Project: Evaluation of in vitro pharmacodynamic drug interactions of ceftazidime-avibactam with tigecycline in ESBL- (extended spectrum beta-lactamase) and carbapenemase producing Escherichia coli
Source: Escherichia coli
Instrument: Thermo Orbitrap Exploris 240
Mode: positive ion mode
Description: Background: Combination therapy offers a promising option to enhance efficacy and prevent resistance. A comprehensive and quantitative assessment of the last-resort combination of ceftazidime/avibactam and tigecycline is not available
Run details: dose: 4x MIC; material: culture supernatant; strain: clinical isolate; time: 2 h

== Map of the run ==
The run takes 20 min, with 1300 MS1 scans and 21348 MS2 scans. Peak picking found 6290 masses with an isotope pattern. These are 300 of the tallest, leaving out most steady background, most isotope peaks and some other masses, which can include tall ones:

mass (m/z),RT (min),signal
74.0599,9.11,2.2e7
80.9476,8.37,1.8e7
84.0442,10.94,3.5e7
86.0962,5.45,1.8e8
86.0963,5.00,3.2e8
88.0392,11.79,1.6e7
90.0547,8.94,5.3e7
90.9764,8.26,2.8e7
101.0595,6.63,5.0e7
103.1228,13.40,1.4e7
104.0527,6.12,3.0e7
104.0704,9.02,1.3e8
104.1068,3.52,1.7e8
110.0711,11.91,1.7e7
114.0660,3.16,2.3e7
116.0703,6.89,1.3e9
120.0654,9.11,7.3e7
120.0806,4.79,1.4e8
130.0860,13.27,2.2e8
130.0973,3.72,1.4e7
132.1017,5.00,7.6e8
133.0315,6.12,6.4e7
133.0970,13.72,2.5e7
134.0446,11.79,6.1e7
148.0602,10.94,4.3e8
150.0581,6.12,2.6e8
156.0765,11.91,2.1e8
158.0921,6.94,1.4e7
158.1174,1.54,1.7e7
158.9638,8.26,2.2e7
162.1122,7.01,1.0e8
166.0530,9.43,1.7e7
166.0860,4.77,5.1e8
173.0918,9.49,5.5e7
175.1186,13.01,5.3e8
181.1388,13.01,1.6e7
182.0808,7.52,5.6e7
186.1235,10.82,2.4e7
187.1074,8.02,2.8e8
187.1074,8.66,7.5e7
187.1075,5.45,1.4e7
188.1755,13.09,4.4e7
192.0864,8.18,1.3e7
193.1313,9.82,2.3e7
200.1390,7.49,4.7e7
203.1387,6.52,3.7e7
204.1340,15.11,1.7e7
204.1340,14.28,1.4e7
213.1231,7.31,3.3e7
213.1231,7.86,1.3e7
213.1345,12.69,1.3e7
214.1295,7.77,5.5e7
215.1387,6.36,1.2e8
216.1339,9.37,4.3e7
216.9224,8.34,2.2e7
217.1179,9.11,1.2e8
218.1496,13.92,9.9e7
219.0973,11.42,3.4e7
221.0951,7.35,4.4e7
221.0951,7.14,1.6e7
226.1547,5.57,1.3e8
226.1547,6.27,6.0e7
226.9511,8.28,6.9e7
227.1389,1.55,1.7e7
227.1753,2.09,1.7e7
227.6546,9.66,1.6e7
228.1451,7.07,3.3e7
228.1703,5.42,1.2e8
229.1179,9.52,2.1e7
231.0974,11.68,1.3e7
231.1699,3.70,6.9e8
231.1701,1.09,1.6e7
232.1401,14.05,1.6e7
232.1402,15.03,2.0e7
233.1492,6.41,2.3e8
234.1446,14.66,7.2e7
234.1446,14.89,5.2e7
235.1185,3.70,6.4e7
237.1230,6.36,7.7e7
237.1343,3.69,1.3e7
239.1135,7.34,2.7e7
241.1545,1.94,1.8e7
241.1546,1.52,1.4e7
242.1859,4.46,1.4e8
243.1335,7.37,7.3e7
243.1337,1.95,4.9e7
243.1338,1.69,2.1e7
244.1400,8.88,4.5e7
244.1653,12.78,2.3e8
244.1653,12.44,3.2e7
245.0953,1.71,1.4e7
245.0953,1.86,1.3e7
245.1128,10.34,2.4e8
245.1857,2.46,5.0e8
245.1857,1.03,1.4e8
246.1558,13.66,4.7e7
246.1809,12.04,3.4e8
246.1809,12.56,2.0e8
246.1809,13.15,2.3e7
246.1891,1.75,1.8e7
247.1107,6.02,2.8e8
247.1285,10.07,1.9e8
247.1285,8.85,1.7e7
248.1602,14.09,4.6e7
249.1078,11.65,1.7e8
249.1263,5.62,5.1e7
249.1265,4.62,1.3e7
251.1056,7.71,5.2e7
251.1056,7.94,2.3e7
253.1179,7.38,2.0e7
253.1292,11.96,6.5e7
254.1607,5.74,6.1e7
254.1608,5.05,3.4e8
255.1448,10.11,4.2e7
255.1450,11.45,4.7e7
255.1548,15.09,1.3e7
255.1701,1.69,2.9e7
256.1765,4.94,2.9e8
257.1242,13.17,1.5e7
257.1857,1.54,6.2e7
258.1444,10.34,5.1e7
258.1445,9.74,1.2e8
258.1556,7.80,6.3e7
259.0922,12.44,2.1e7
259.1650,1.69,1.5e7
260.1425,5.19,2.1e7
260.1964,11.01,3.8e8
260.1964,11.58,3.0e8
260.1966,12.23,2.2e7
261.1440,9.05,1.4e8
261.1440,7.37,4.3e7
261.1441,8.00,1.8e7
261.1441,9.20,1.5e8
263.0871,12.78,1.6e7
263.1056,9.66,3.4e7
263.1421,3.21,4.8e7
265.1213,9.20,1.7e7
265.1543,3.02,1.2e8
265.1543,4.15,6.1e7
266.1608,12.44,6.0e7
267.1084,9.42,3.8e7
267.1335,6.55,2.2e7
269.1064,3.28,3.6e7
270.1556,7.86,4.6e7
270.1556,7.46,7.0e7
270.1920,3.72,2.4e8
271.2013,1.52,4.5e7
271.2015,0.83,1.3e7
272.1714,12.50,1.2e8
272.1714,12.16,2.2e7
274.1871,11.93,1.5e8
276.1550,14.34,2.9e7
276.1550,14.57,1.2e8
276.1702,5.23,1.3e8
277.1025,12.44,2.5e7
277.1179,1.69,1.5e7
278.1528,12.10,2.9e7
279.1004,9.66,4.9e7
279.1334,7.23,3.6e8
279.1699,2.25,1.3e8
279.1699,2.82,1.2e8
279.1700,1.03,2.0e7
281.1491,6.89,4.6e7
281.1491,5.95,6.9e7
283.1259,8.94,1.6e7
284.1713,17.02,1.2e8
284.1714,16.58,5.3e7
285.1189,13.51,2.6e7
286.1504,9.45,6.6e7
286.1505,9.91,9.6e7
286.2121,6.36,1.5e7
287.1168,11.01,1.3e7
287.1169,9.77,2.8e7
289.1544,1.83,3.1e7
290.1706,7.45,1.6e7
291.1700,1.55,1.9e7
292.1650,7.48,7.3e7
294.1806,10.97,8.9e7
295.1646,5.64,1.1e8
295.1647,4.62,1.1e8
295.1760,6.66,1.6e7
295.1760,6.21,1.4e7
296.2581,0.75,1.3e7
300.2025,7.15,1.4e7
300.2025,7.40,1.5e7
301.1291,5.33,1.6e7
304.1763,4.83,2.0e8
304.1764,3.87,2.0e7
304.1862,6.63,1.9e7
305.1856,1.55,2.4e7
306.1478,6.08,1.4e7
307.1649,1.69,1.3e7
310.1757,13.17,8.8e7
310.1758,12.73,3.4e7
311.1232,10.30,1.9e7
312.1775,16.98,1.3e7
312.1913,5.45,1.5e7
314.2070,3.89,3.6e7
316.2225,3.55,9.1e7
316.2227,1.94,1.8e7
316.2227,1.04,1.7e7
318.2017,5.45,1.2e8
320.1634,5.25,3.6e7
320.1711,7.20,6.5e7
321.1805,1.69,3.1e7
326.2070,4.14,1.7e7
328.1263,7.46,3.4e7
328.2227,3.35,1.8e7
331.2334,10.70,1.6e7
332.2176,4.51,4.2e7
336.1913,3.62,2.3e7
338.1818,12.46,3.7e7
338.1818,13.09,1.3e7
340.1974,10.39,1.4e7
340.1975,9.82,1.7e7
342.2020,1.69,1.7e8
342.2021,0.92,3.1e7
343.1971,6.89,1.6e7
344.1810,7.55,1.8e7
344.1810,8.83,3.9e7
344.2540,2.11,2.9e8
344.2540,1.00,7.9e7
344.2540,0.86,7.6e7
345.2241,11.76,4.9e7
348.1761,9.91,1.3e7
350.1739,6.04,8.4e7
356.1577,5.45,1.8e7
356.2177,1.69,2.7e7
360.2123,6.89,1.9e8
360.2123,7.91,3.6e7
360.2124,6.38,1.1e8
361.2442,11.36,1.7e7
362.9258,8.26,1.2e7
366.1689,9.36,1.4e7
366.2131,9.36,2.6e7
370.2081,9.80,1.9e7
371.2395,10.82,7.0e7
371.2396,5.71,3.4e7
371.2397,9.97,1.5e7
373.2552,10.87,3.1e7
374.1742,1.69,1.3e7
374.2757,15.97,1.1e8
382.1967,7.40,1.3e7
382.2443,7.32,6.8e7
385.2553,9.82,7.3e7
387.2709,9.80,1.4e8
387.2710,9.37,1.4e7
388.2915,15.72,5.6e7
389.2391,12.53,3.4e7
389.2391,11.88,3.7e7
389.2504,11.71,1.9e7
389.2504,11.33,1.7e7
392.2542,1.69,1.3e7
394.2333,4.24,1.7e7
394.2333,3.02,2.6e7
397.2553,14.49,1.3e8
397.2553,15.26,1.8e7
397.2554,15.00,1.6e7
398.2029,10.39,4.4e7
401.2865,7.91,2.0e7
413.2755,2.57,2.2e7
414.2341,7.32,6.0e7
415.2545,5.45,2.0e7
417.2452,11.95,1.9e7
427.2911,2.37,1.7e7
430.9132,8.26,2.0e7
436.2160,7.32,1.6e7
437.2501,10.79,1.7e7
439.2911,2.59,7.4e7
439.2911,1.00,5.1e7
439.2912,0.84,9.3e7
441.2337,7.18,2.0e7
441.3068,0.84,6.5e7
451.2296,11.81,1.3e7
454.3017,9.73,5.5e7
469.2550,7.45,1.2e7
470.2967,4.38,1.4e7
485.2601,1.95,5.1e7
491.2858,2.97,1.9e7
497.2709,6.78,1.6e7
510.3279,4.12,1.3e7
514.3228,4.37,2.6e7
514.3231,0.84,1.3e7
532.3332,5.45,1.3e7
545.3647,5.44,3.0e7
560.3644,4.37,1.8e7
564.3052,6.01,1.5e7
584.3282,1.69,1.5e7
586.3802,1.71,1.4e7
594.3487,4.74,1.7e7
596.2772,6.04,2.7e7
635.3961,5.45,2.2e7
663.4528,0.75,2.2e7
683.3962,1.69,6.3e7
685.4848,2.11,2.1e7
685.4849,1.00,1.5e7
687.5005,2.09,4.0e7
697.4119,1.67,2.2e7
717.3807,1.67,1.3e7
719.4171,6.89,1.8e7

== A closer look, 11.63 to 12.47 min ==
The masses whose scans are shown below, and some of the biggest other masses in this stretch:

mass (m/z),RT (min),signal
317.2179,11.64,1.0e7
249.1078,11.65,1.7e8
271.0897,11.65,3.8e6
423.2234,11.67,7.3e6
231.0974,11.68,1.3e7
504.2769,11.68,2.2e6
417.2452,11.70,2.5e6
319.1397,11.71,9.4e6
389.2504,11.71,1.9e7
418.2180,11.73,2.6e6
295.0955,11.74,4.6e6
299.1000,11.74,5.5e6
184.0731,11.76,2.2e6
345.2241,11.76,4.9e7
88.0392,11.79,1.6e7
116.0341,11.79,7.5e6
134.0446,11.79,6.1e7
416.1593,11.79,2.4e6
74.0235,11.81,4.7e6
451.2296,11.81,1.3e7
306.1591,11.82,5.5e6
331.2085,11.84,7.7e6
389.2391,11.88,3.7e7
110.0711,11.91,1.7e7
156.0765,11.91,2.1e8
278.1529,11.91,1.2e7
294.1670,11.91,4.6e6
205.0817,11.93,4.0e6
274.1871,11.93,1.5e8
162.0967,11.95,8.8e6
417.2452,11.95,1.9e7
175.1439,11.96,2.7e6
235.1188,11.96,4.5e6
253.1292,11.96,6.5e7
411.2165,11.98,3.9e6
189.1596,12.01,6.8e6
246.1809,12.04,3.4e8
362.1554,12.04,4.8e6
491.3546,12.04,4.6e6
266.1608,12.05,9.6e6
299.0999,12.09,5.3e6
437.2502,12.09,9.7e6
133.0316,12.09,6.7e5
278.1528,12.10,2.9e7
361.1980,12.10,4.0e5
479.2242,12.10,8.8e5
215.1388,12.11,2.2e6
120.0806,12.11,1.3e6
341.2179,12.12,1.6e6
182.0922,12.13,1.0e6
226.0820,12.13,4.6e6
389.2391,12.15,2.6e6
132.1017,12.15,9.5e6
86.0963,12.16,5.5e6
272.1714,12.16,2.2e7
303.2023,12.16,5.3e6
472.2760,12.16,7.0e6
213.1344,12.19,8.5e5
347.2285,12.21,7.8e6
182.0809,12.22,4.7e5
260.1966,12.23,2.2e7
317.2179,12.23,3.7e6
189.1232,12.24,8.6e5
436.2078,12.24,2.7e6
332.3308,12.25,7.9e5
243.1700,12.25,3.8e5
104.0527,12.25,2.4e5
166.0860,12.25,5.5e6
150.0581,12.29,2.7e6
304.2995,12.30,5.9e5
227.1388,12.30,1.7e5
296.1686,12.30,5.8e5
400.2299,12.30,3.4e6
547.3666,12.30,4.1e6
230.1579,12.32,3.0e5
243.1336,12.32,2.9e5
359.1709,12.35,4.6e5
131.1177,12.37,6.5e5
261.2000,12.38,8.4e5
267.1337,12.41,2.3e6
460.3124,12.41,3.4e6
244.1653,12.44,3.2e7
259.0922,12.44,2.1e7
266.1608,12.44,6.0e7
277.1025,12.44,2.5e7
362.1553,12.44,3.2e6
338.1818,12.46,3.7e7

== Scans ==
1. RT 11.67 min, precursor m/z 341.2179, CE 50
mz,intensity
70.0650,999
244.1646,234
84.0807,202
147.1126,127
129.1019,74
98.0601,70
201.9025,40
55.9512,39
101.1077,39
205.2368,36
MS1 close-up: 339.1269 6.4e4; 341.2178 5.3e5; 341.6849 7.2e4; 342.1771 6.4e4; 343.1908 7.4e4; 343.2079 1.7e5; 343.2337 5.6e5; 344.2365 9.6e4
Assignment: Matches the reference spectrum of prolylprolyllysine. Formula C16H28N4O4, ion [M+H]+, structure NCCCCC(NC(=O)C1CCCN1C(=O)C1CCCN1)C(=O)O. (Polypeptides).
Peaks: m/z 244.1646 C11H22N3O3+ (*N1CCCC1C(=O)NC(CCCCN)C(=O)O); m/z 147.1126 C6H15N2O2+ (*NC(CCCCN)C(=O)O); m/z 129.1019 C6H13N2O+; m/z 101.1077 C5H13N2+; m/z 98.0601 C5H8NO+ (*C(=O)C1CCCN1); m/z 84.0807 C5H10N+; m/z 70.0650 C4H8N+ pyrrolinium (proline/pyrrolidine immonium)

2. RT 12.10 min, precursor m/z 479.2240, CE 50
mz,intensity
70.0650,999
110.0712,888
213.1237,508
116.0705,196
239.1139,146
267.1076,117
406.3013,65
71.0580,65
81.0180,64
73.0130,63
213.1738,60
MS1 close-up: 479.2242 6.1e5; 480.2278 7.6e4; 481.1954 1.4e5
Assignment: Ion C21H31N6O7+, likely [M+H]+ of C21H30N6O7; structure open.
Peaks: m/z 267.1076 C11H15N4O4+; m/z 239.1139 C10H15N4O3+; m/z 213.1237 C10H17N2O3+; m/z 116.0705 C5H10NO2+; m/z 110.0712 C5H8N3+; m/z 70.0650 C4H8N+

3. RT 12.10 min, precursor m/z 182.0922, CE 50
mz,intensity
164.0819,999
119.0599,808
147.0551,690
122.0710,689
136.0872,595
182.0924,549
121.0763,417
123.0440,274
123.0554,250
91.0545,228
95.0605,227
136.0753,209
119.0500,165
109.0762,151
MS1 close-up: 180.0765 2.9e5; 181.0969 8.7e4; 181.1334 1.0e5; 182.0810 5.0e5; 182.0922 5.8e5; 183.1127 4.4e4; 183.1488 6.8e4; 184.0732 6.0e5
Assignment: The ion is C8H12N3O2+.
Peaks: m/z 182.0924 precursor; m/z 164.0819 C8H10N3O+ loss of H2O; m/z 147.0551 C8H7N2O+ loss of H2O + NH3; m/z 136.0872 C7H10N3+ loss of CH2O2; m/z 123.0554 C6H7N2O+ loss of C2H5NO; m/z 123.0440 C7H7O2+ loss of CH5N3; m/z 122.0710 C6H8N3+ loss of C2H4O2; m/z 121.0763 C7H9N2+ loss of CH3NO2; m/z 119.0599 C7H7N2+ loss of CH5NO2; m/z 109.0762 C6H9N2+ loss of C2H3NO2; m/z 95.0605 C5H7N2+ loss of C3H5NO2; m/z 91.0545 C7H7+ loss of CH5N3O2

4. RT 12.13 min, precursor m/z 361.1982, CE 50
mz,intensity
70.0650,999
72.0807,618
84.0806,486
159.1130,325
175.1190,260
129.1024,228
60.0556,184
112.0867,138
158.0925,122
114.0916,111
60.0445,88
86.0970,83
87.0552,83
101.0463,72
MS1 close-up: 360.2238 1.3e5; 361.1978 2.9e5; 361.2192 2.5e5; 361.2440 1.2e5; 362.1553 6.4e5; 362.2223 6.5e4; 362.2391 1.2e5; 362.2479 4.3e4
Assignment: Fragments with one fitting formula: 159.1130 C7H15N2O2+, 158.0925 C6H12N3O2+, 129.1024 C6H13N2O+, 114.0916 C6H12NO+, 112.0867 C5H10N3+, 87.0552 C3H7N2O+, 84.0806 C5H10N+, 72.0807 C4H10N+, 70.0650 C4H8N+, 60.0445 C2H6NO+. Formula candidates: C17H25N6O3+ 0.13. The spectrum may be mixed.

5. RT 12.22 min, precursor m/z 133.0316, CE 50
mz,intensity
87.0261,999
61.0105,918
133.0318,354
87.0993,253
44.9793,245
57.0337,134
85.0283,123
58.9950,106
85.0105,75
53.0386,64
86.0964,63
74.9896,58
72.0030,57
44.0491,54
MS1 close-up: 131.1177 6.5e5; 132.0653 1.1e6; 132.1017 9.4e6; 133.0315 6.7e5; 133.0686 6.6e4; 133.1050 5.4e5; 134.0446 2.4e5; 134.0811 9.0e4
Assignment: The ion is C5H9O2S+.
Peaks: m/z 133.0318 precursor; m/z 87.0261 C4H7S+ loss of CH2O2; m/z 85.0283 C4H5O2+ loss of CH4S; m/z 85.0105 C4H5S+ loss of CH4O2; m/z 74.9896 C2H3OS+ loss of C3H6O; m/z 61.0105 C2H5S+ loss of C3H4O2; m/z 58.9950 C2H3S+ loss of C3H6O2; m/z 57.0337 C3H5O+ loss of C2H4OS; m/z 53.0386 C4H5+ loss of CH4O2S; m/z 44.9793 CHS+ loss of C4H8O2

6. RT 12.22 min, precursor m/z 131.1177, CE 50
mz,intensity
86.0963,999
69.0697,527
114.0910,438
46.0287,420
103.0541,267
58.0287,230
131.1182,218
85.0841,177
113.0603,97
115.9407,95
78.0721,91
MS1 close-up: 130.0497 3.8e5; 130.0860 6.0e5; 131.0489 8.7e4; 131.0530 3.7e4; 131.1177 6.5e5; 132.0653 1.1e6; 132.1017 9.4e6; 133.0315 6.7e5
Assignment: Ion C6H15N2O+, likely [M+H]+ of C6H14N2O; structure open.
Peaks: m/z 131.1182 precursor; m/z 114.0910 C6H12NO+ loss of NH3; m/z 86.0963 C5H12N+ loss of CH3NO; m/z 69.0697 C5H9+ loss of CH6N2O; m/z 58.0287 C2H4NO+ loss of C4H11N; m/z 46.0287 CH4NO+ loss of C5H11N
Ranked candidates for C6H14N2O [M+H]+: N-(5-aminopentyl)formamide, NCCCCCNC=O: 0.45; other: 0.55

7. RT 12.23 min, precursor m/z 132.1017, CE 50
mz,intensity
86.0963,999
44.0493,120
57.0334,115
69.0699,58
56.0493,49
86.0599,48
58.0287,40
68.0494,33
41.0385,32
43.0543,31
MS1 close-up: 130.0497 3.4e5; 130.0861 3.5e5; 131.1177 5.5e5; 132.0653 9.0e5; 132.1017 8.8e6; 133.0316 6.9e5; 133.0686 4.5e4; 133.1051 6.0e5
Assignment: Formula C6H13NO2, ion [M+H]+. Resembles Leucine (CC(C)CC(N)C(=O)O) but not peak for peak; possibly an isomer. Ambiguous: Norleucine (CCCCC(N)C(=O)O) fits too. Belongs to Carboxylic acids and derivatives.
Peaks: m/z 86.0963 C5H12N+ loss of CH2O2; m/z 69.0699 C5H9+ loss of CH5NO2; m/z 44.0493 C2H6N+ loss of C4H8O2; m/z 43.0543 C3H7+ loss of C3H7NO2; m/z 41.0385 C3H5+ loss of C3H9NO2

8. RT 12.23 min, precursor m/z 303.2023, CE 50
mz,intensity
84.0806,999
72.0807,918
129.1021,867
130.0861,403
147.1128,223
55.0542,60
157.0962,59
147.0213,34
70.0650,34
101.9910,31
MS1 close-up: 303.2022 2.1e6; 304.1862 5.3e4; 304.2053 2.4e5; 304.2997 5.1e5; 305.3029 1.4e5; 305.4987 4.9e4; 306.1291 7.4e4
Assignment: Tentatively valylglycyllysine, CC(C)C(N)C(=O)NCC(=O)NC(CCCCN)C(=O)O or a related isomer (C13H26N4O4, [M+H]+). Class: Polypeptides.
Peaks: m/z 157.0962 C7H13N2O2+; m/z 147.1128 C6H15N2O2+; m/z 130.0861 C6H12NO2+; m/z 129.1021 C6H13N2O+; m/z 84.0806 C5H10N+; m/z 72.0807 C4H10N+; m/z 55.0542 C4H7+

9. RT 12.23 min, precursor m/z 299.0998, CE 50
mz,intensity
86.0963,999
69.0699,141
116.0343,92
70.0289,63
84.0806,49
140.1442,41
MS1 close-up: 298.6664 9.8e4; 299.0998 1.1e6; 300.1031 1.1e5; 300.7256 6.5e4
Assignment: Ion C9H20N2O7P+, likely [M+H]+ of C9H19N2O7P; structure open. Class: Carboxylic acids and derivatives.
Peaks: m/z 140.1442 C9H18N+; m/z 116.0343 C4H6NO3+; m/z 86.0963 C5H12N+; m/z 84.0806 C5H10N+; m/z 70.0289 C3H4NO+; m/z 69.0699 C5H9+
Ranked candidates for C9H19N2O7P [M+H]+: CCC(C)C(N)C(=O)NC(COP(=O)(O)O)C(=O)O (in silico): 0.19; CC(C)CC(N)C(=O)NC(COP(=O)(O)O)C(=O)O (in silico): 0.04; other: 0.77

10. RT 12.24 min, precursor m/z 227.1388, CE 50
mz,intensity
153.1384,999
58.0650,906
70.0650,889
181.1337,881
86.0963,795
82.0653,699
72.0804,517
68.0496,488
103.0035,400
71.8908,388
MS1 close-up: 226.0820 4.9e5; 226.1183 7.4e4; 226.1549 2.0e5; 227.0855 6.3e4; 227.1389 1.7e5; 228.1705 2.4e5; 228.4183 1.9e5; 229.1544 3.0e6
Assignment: Ion C11H19N2O3+, likely [M+H]+ of C11H18N2O3; structure open.
Peaks: m/z 181.1337 C10H17N2O+ loss of CH2O2; m/z 153.1384 C9H17N2+ loss of C2H2O3; m/z 86.0963 C5H12N+; m/z 82.0653 C5H8N+; m/z 72.0804 C4H10N+; m/z 70.0650 C4H8N+; m/z 68.0496 C4H6N+; m/z 58.0650 C3H8N+
Ranked candidates for C11H18N2O3 [M+H]+: cyclo(L-Leu-L-4-Hyp), CC(C)CC1NC(=O)C2CC(O)CN2C1=O: 0.12; CC(C)CC1NC(=O)C2C(O)CCN2C1=O: 0.10; CCC(C)C1NC(=O)C2C(O)CCN2C1=O: 0.07; CCC(C)C1NC(=O)C2CCC(O)N2C1=O: 0.04; Staphyloamide A, CCC(C)C1NC(=O)C2(O)CCCN2C1=O: 0.04; other: 0.63

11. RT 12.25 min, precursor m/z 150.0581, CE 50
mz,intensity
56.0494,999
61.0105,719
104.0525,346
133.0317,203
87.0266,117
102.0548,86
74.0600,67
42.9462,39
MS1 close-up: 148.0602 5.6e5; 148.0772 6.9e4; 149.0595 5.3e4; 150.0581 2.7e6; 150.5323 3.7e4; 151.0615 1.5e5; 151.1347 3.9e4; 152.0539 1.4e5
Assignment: Level 2: Methionine | C5H11NO2S | [M+H]+ | CSCCC(N)C(=O)O.
Peaks: m/z 133.0317 C5H9O2S+ loss of NH3; m/z 104.0525 C4H10NS+ loss of CH2O2; m/z 102.0548 C4H8NO2+ loss of CH4S; m/z 87.0266 C4H7S+ loss of CH5NO2; m/z 74.0600 C3H8NO+ loss of C2H4OS; m/z 61.0105 C2H5S+ loss of C3H7NO2; m/z 56.0494 C3H6N+ loss of C2H6O2S

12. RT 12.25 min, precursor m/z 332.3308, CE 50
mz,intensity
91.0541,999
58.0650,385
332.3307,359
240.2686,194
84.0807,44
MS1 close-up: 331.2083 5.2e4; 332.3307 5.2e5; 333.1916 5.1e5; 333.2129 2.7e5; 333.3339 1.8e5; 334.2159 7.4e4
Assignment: The ion is C23H42N+. Class: Benzene and substituted derivatives.
Peaks: m/z 332.3307 precursor; m/z 240.2686 C16H34N+ loss of C7H8; m/z 91.0541 C7H7+; m/z 84.0807 C5H10N+; m/z 58.0650 C3H8N+

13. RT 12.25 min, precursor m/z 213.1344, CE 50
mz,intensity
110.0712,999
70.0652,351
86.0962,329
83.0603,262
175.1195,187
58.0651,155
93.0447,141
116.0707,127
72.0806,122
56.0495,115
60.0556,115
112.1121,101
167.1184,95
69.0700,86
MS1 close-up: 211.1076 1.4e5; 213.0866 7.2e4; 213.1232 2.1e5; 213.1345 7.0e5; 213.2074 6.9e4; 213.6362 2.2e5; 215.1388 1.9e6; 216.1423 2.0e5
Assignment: Ion C9H17N4O2+, likely [M+H]+ of C9H16N4O2; structure open.
Peaks: m/z 175.1195 C6H15N4O2+ loss of C3H2; m/z 116.0707 C5H10NO2+ loss of C4H7N3; m/z 112.1121 C7H14N+; m/z 110.0712 C5H8N3+; m/z 93.0447 C5H5N2+; m/z 86.0962 C5H12N+; m/z 83.0603 C4H7N2+; m/z 72.0806 C4H10N+; m/z 70.0652 C4H8N+; m/z 69.0700 C5H9+; m/z 58.0651 C3H8N+; m/z 56.0495 C3H6N+
Ranked candidates for C9H16N4O2 [M+H]+: 3-aminopropyl (2S)-2-amino-3-(1H-imidazol-5-yl)propanoate, NCCCOC(=O)C(N)Cc1cnc[nH]1: 0.13; NC(Cc1cnc[nH]1)C(=O)NCCCO (in silico): 0.06; other: 0.81

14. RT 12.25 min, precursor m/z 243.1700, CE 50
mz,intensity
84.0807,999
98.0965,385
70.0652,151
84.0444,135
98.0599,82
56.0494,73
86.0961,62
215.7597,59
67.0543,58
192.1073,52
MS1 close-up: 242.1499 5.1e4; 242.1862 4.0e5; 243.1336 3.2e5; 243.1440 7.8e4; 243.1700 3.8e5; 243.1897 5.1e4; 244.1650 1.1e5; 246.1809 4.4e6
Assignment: The ion is C12H23N2O3+.
Peaks: m/z 98.0965 C6H12N+; m/z 98.0599 C5H8NO+; m/z 86.0961 C5H12N+; m/z 84.0807 C5H10N+; m/z 84.0444 C4H6NO+; m/z 70.0652 C4H8N+; m/z 67.0543 C5H7+; m/z 56.0494 C3H6N+

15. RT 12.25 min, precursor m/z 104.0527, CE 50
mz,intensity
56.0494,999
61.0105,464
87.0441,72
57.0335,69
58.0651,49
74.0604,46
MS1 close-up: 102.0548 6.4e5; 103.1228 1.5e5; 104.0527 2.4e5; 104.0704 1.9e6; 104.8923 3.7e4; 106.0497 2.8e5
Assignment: The ion is C4H10NS+. Possibly formed in the source.
Peaks: m/z 61.0105 C2H5S+ loss of C2H5N; m/z 58.0651 C3H8N+ loss of CH2S; m/z 56.0494 C3H6N+ loss of CH4S

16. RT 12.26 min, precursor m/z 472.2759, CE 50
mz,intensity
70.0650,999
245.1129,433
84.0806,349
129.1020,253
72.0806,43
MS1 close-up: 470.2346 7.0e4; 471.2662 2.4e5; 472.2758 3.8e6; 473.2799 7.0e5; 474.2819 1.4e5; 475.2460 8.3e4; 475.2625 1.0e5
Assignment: The ion is C21H38N5O7+.
Peaks: m/z 245.1129 C10H17N2O5+; m/z 129.1020 C6H13N2O+; m/z 84.0806 C5H10N+; m/z 72.0806 C4H10N+; m/z 70.0650 C4H8N+

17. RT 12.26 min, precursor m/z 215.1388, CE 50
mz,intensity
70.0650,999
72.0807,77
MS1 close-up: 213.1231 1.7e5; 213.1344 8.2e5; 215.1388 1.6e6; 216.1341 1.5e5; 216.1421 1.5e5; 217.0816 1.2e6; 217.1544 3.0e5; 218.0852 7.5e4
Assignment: The ion is C10H19N2O3+. Class: Carboxylic acids and derivatives. Possibly formed in the source.
Peaks: m/z 72.0807 C4H10N+; m/z 70.0650 C4H8N+

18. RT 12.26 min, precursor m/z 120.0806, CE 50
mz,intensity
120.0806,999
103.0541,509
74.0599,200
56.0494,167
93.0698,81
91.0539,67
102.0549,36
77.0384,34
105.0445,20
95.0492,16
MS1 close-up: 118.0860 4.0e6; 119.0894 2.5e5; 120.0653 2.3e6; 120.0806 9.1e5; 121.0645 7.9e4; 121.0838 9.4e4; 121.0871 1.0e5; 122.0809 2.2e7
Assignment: The ion is C8H10N+. Possibly formed in the source.
Peaks: m/z 120.0806 precursor; m/z 103.0541 C8H7+ loss of NH3; m/z 93.0698 C7H9+ loss of HCN; m/z 91.0539 C7H7+ loss of CH3N; m/z 77.0384 C6H5+ loss of C2H5N; m/z 56.0494 C3H6N+ loss of C5H4

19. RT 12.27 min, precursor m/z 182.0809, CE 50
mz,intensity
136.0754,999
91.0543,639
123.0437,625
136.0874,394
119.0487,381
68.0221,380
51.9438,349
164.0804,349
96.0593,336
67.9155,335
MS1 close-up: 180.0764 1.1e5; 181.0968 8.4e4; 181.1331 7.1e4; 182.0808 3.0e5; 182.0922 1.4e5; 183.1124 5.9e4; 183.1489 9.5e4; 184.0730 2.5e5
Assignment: Ion C9H12NO3+, likely [M+H]+ of C9H11NO3; structure open.
Peaks: m/z 136.0754 C8H10NO+ loss of CH2O2; m/z 123.0437 C7H7O2+ loss of C2H5NO; m/z 119.0487 C8H7O+ loss of CH5NO2; m/z 91.0543 C7H7+ loss of C2H5NO3
Ranked candidates for C9H11NO3 [M+H]+: Tyrosine, NC(Cc1ccc(O)cc1)C(=O)O: 0.37; 3-Hydroxyphenylalanine, NC(Cc1cccc(O)c1)C(=O)O: 0.05; other: 0.58

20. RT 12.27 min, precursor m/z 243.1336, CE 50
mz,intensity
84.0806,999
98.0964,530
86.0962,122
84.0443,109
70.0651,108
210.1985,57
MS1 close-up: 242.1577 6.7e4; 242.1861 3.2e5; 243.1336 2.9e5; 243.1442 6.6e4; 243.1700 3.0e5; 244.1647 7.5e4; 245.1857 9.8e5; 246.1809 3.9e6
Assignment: The ion is C11H19N2O4+.
Peaks: m/z 98.0964 C6H12N+; m/z 86.0962 C5H12N+; m/z 84.0806 C5H10N+; m/z 84.0443 C4H6NO+; m/z 70.0651 C4H8N+

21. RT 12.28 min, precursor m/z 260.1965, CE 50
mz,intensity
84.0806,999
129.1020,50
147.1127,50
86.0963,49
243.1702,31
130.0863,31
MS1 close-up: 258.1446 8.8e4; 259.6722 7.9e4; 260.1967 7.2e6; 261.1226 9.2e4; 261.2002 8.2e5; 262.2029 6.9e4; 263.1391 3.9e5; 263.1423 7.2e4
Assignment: H-Lys-Leu-OH, C12H25N3O3, [M+H]+, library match (level 2). SMILES CC(C)CC(NC(=O)C(N)CCCCN)C(=O)O Isomers are not excluded.
Peaks: m/z 243.1702 C12H23N2O3+ loss of NH3; m/z 147.1127 C6H15N2O2+; m/z 130.0863 C6H12NO2+; m/z 129.1020 C6H13N2O+; m/z 86.0963 C5H12N+; m/z 84.0806 C5H10N+

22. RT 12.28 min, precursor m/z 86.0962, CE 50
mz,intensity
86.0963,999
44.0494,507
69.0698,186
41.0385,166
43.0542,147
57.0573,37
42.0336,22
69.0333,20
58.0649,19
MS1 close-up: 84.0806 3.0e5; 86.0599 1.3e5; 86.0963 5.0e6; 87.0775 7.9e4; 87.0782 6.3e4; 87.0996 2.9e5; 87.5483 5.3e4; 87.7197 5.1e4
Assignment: The ion is C5H12N+.
Peaks: m/z 86.0963 precursor; m/z 69.0698 C5H9+ loss of NH3; m/z 44.0494 C2H6N+ loss of C3H6; m/z 43.0542 C3H7+ loss of C2H5N; m/z 42.0336 C2H4N+ loss of C3H8; m/z 41.0385 C3H5+ loss of C2H7N

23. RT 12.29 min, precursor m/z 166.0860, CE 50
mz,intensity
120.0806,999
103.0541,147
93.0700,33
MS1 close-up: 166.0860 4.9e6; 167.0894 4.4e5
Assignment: [M+H]+, C9H11NO2, NC(Cc1ccccc1)C(=O)O, Phenylalanine [level 2]. Compound class: Organic acids and derivatives / Carboxylic acids and derivatives.
Peaks: m/z 120.0806 C8H10N+ loss of CH2O2; m/z 103.0541 C8H7+ loss of CH5NO2; m/z 93.0700 C7H9+ loss of C2H3NO2

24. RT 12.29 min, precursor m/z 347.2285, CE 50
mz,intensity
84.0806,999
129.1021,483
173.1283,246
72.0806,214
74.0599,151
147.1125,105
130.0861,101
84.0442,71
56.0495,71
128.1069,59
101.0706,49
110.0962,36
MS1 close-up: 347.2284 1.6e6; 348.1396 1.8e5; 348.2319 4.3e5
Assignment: Ion C15H31N4O5+, likely [M+H]+ of C15H30N4O5; structure open. Class: Polypeptides.
Peaks: m/z 173.1283 C8H17N2O2+; m/z 147.1125 C6H15N2O2+; m/z 130.0861 C6H12NO2+; m/z 129.1021 C6H13N2O+; m/z 128.1069 C7H14NO+; m/z 101.0706 C4H9N2O+; m/z 84.0806 C5H10N+; m/z 84.0442 C4H6NO+; m/z 74.0599 C3H8NO+; m/z 72.0806 C4H10N+; m/z 56.0495 C3H6N+
Ranked candidates for C15H30N4O5 [M+H]+: threonylvalyllysine, CC(C)C(NC(=O)C(N)C(C)O)C(=O)NC(CCCCN)C(=O)O: 0.49; other: 0.51

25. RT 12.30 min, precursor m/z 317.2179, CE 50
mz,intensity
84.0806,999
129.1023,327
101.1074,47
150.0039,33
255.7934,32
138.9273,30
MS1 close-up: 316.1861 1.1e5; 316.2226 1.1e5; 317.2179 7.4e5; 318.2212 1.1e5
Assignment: Ion C14H29N4O4+, likely [M+H]+ of C14H28N4O4; structure open.
Peaks: m/z 129.1023 C6H13N2O+; m/z 101.1074 C5H13N2+; m/z 84.0806 C5H10N+

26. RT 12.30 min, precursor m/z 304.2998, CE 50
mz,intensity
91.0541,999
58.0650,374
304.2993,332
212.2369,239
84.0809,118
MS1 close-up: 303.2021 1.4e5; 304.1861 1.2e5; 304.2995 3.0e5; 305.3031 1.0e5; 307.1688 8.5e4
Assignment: Benzododecinium, CCCCCCCCCCCC[N+](C)(C)Cc1ccccc1 or a close isomer (C21H38N, [M]+). Class: Benzene and substituted derivatives.
Peaks: m/z 304.2993 precursor; m/z 212.2369 C14H30N+ loss of C7H8; m/z 91.0541 C7H7+; m/z 84.0809 C5H10N+; m/z 58.0650 C3H8N+

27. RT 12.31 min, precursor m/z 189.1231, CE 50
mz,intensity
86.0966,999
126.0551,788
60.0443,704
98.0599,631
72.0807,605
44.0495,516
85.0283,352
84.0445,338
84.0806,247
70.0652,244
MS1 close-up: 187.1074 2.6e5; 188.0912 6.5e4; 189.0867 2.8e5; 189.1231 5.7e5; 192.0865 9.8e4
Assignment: The ion is C8H17N2O3+. Class: Carboxylic acids and derivatives. Possibly formed in the source.
Peaks: m/z 126.0551 C6H8NO2+; m/z 98.0599 C5H8NO+ loss of C3H9NO2; m/z 86.0966 C5H12N+; m/z 85.0283 C4H5O2+; m/z 84.0806 C5H10N+; m/z 84.0445 C4H6NO+; m/z 72.0807 C4H10N+; m/z 70.0652 C4H8N+; m/z 60.0443 C2H6NO+; m/z 44.0495 C2H6N+

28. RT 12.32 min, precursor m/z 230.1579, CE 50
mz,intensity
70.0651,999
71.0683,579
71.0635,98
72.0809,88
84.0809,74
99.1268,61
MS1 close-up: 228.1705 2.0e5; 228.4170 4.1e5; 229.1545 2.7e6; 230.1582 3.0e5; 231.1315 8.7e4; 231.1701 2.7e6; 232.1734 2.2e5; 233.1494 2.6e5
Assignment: The ion is C11H21N2O3+. The selected precursor is its M+1 isotope peak.

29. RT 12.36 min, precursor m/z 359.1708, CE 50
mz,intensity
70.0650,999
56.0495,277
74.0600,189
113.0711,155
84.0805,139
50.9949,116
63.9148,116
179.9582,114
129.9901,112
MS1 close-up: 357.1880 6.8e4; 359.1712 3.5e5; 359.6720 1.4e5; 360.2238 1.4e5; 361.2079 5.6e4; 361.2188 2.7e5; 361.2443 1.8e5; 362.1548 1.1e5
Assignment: Ion formula probably C18H23N4O4+.
Peaks: m/z 113.0711 C5H9N2O+; m/z 84.0805 C5H10N+; m/z 74.0600 C3H8NO+; m/z 70.0650 C4H8N+; m/z 56.0495 C3H6N+

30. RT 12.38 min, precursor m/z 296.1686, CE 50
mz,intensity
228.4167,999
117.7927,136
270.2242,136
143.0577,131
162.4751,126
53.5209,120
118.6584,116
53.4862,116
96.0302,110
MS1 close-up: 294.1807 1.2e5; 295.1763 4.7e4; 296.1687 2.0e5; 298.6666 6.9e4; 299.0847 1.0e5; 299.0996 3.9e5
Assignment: The ion is C11H23N5NaO3+. This scan alone may not settle the call. Some main peaks are unassigned, so the spectrum may be mixed.

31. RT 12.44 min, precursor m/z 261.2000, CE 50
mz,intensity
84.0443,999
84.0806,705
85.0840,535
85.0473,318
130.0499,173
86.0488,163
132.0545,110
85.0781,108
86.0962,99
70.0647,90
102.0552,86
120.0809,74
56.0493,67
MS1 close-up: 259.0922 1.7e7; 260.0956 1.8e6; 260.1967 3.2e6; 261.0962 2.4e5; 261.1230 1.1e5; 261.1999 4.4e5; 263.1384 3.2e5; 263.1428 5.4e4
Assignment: Tentatively H-Lys-Leu-OH, CC(C)CC(NC(=O)C(N)CCCCN)C(=O)O or a related isomer (C12H25N3O3, [M+H]+). Class: Carboxylic acids and derivatives. The selected precursor is its M+1 isotope peak.

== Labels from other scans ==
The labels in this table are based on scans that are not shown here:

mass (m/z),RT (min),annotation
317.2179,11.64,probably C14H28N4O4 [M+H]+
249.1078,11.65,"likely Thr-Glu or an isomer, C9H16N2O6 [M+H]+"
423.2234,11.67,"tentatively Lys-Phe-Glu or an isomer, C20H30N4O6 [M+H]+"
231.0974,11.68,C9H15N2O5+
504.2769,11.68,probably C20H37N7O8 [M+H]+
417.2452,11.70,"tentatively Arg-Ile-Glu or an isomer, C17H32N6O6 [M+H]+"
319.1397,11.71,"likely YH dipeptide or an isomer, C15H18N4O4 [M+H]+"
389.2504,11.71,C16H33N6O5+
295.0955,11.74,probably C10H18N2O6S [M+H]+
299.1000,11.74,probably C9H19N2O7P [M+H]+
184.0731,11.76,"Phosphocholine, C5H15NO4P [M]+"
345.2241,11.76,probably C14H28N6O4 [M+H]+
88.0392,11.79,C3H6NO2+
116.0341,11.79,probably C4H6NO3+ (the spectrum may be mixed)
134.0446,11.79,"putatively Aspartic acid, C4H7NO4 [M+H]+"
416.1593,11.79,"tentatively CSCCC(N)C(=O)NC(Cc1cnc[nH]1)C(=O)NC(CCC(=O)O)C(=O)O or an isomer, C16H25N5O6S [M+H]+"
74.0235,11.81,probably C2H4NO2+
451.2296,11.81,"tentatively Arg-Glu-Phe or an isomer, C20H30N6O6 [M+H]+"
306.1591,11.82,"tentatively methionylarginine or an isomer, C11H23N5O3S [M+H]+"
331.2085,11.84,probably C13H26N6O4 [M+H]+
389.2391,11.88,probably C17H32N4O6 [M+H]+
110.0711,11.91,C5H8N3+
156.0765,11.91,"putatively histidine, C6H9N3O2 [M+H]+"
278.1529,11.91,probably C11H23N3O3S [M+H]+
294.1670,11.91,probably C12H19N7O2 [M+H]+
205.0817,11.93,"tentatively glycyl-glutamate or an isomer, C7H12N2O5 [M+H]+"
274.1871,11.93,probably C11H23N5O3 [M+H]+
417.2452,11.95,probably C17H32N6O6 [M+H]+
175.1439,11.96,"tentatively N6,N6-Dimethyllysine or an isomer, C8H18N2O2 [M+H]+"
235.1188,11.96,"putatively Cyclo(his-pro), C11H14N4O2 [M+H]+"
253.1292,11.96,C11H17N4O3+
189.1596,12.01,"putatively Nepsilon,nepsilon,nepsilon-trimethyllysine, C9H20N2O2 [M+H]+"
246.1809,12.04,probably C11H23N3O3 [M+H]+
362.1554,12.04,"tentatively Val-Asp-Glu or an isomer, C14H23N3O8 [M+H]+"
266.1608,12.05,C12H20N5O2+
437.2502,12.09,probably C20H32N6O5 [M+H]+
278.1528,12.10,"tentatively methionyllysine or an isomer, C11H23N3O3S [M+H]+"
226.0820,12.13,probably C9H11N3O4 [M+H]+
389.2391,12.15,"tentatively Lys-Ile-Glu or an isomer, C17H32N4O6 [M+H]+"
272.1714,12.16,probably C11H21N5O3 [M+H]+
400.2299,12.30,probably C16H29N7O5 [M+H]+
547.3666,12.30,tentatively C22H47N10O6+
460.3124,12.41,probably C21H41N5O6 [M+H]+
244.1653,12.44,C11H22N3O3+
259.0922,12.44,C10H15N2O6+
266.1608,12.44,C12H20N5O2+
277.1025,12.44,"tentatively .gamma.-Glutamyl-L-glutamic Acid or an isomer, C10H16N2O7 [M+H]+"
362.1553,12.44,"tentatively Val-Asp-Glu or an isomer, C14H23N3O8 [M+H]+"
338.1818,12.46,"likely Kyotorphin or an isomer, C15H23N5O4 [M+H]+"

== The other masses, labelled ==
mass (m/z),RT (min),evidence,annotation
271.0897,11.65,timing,probably [M+Na]+ of the molecule that gives 249.1078 (likely Thr-Glu or an isomer)
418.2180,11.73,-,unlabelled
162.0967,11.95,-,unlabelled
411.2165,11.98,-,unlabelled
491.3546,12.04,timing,probably [2M+H]+ of the molecule that gives 246.1809 (C11H23N3O3)
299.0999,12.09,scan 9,probably C9H19N2O7P [M+H]+
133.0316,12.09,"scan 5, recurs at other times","C5H9O2S+ (perhaps background, or a peak's tail)"
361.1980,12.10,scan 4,unlabelled
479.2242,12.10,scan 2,probably C21H30N6O7 [M+H]+
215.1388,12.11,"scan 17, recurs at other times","C10H19N2O3+ (perhaps background, or a peak's tail)"
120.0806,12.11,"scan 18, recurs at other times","C8H10N+ (perhaps background, or a peak's tail)"
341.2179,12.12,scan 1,"putatively prolylprolyllysine, C16H28N4O4 [M+H]+"
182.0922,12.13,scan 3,C8H12N3O2+
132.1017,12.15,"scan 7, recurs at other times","tentatively Leucine or an isomer, C6H13NO2 [M+H]+ (perhaps background, or a peak's tail)"
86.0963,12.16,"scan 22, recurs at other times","C5H12N+ (perhaps background, or a peak's tail)"
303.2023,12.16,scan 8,"tentatively valylglycyllysine or an isomer, C13H26N4O4 [M+H]+"
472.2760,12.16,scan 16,C21H38N5O7+
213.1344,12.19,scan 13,probably C9H16N4O2 [M+H]+
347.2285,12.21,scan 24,probably C15H30N4O5 [M+H]+
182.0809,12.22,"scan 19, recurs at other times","probably C9H11NO3 [M+H]+ (perhaps background, or a peak's tail)"
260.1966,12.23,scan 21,"putatively H-Lys-Leu-OH or an isomer, C12H25N3O3 [M+H]+"
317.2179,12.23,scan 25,probably C14H28N4O4 [M+H]+
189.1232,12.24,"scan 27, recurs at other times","C8H17N2O3+ (perhaps background, or a peak's tail)"
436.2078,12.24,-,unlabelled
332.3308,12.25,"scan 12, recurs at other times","C23H42N+ (perhaps background, or a peak's tail)"
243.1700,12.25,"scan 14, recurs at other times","C12H23N2O3+ (perhaps background, or a peak's tail)"
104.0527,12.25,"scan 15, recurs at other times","C4H10NS+ (perhaps background, or a peak's tail)"
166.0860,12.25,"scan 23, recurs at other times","putatively Phenylalanine, C9H11NO2 [M+H]+ (perhaps background, or a peak's tail)"
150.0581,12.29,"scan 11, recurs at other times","putatively Methionine, C5H11NO2S [M+H]+ (perhaps background, or a peak's tail)"
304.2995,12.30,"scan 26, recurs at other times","Benzododecinium or an isomer, C21H38N [M]+, usually a lab contaminant (perhaps background, or a peak's tail)"
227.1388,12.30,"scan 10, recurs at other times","probably C11H18N2O3 [M+H]+ (perhaps background, or a peak's tail)"
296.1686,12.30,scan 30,probably C11H23N5NaO3+ (the spectrum may be mixed)
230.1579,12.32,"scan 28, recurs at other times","perhaps an isotope peak of C11H21N2O3+ (perhaps background, or a peak's tail)"
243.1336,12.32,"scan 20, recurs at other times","C11H19N2O4+ (perhaps background, or a peak's tail)"
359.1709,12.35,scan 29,tentatively C18H23N4O4+
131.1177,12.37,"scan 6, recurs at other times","probably C6H14N2O [M+H]+ (perhaps background, or a peak's tail)"
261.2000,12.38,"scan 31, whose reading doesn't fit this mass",unlabelled
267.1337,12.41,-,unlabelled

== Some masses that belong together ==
- At 11.65 min, 2 masses probably come from one molecule, likely Thr-Glu or an isomer (C9H16N2O6): 249.1078 [M+H]+ and 271.0897 [M+Na]+.
- At 12.04 min, 2 masses probably come from one molecule, C11H23N3O3: 246.1809 [M+H]+ and 491.3546 [2M+H]+.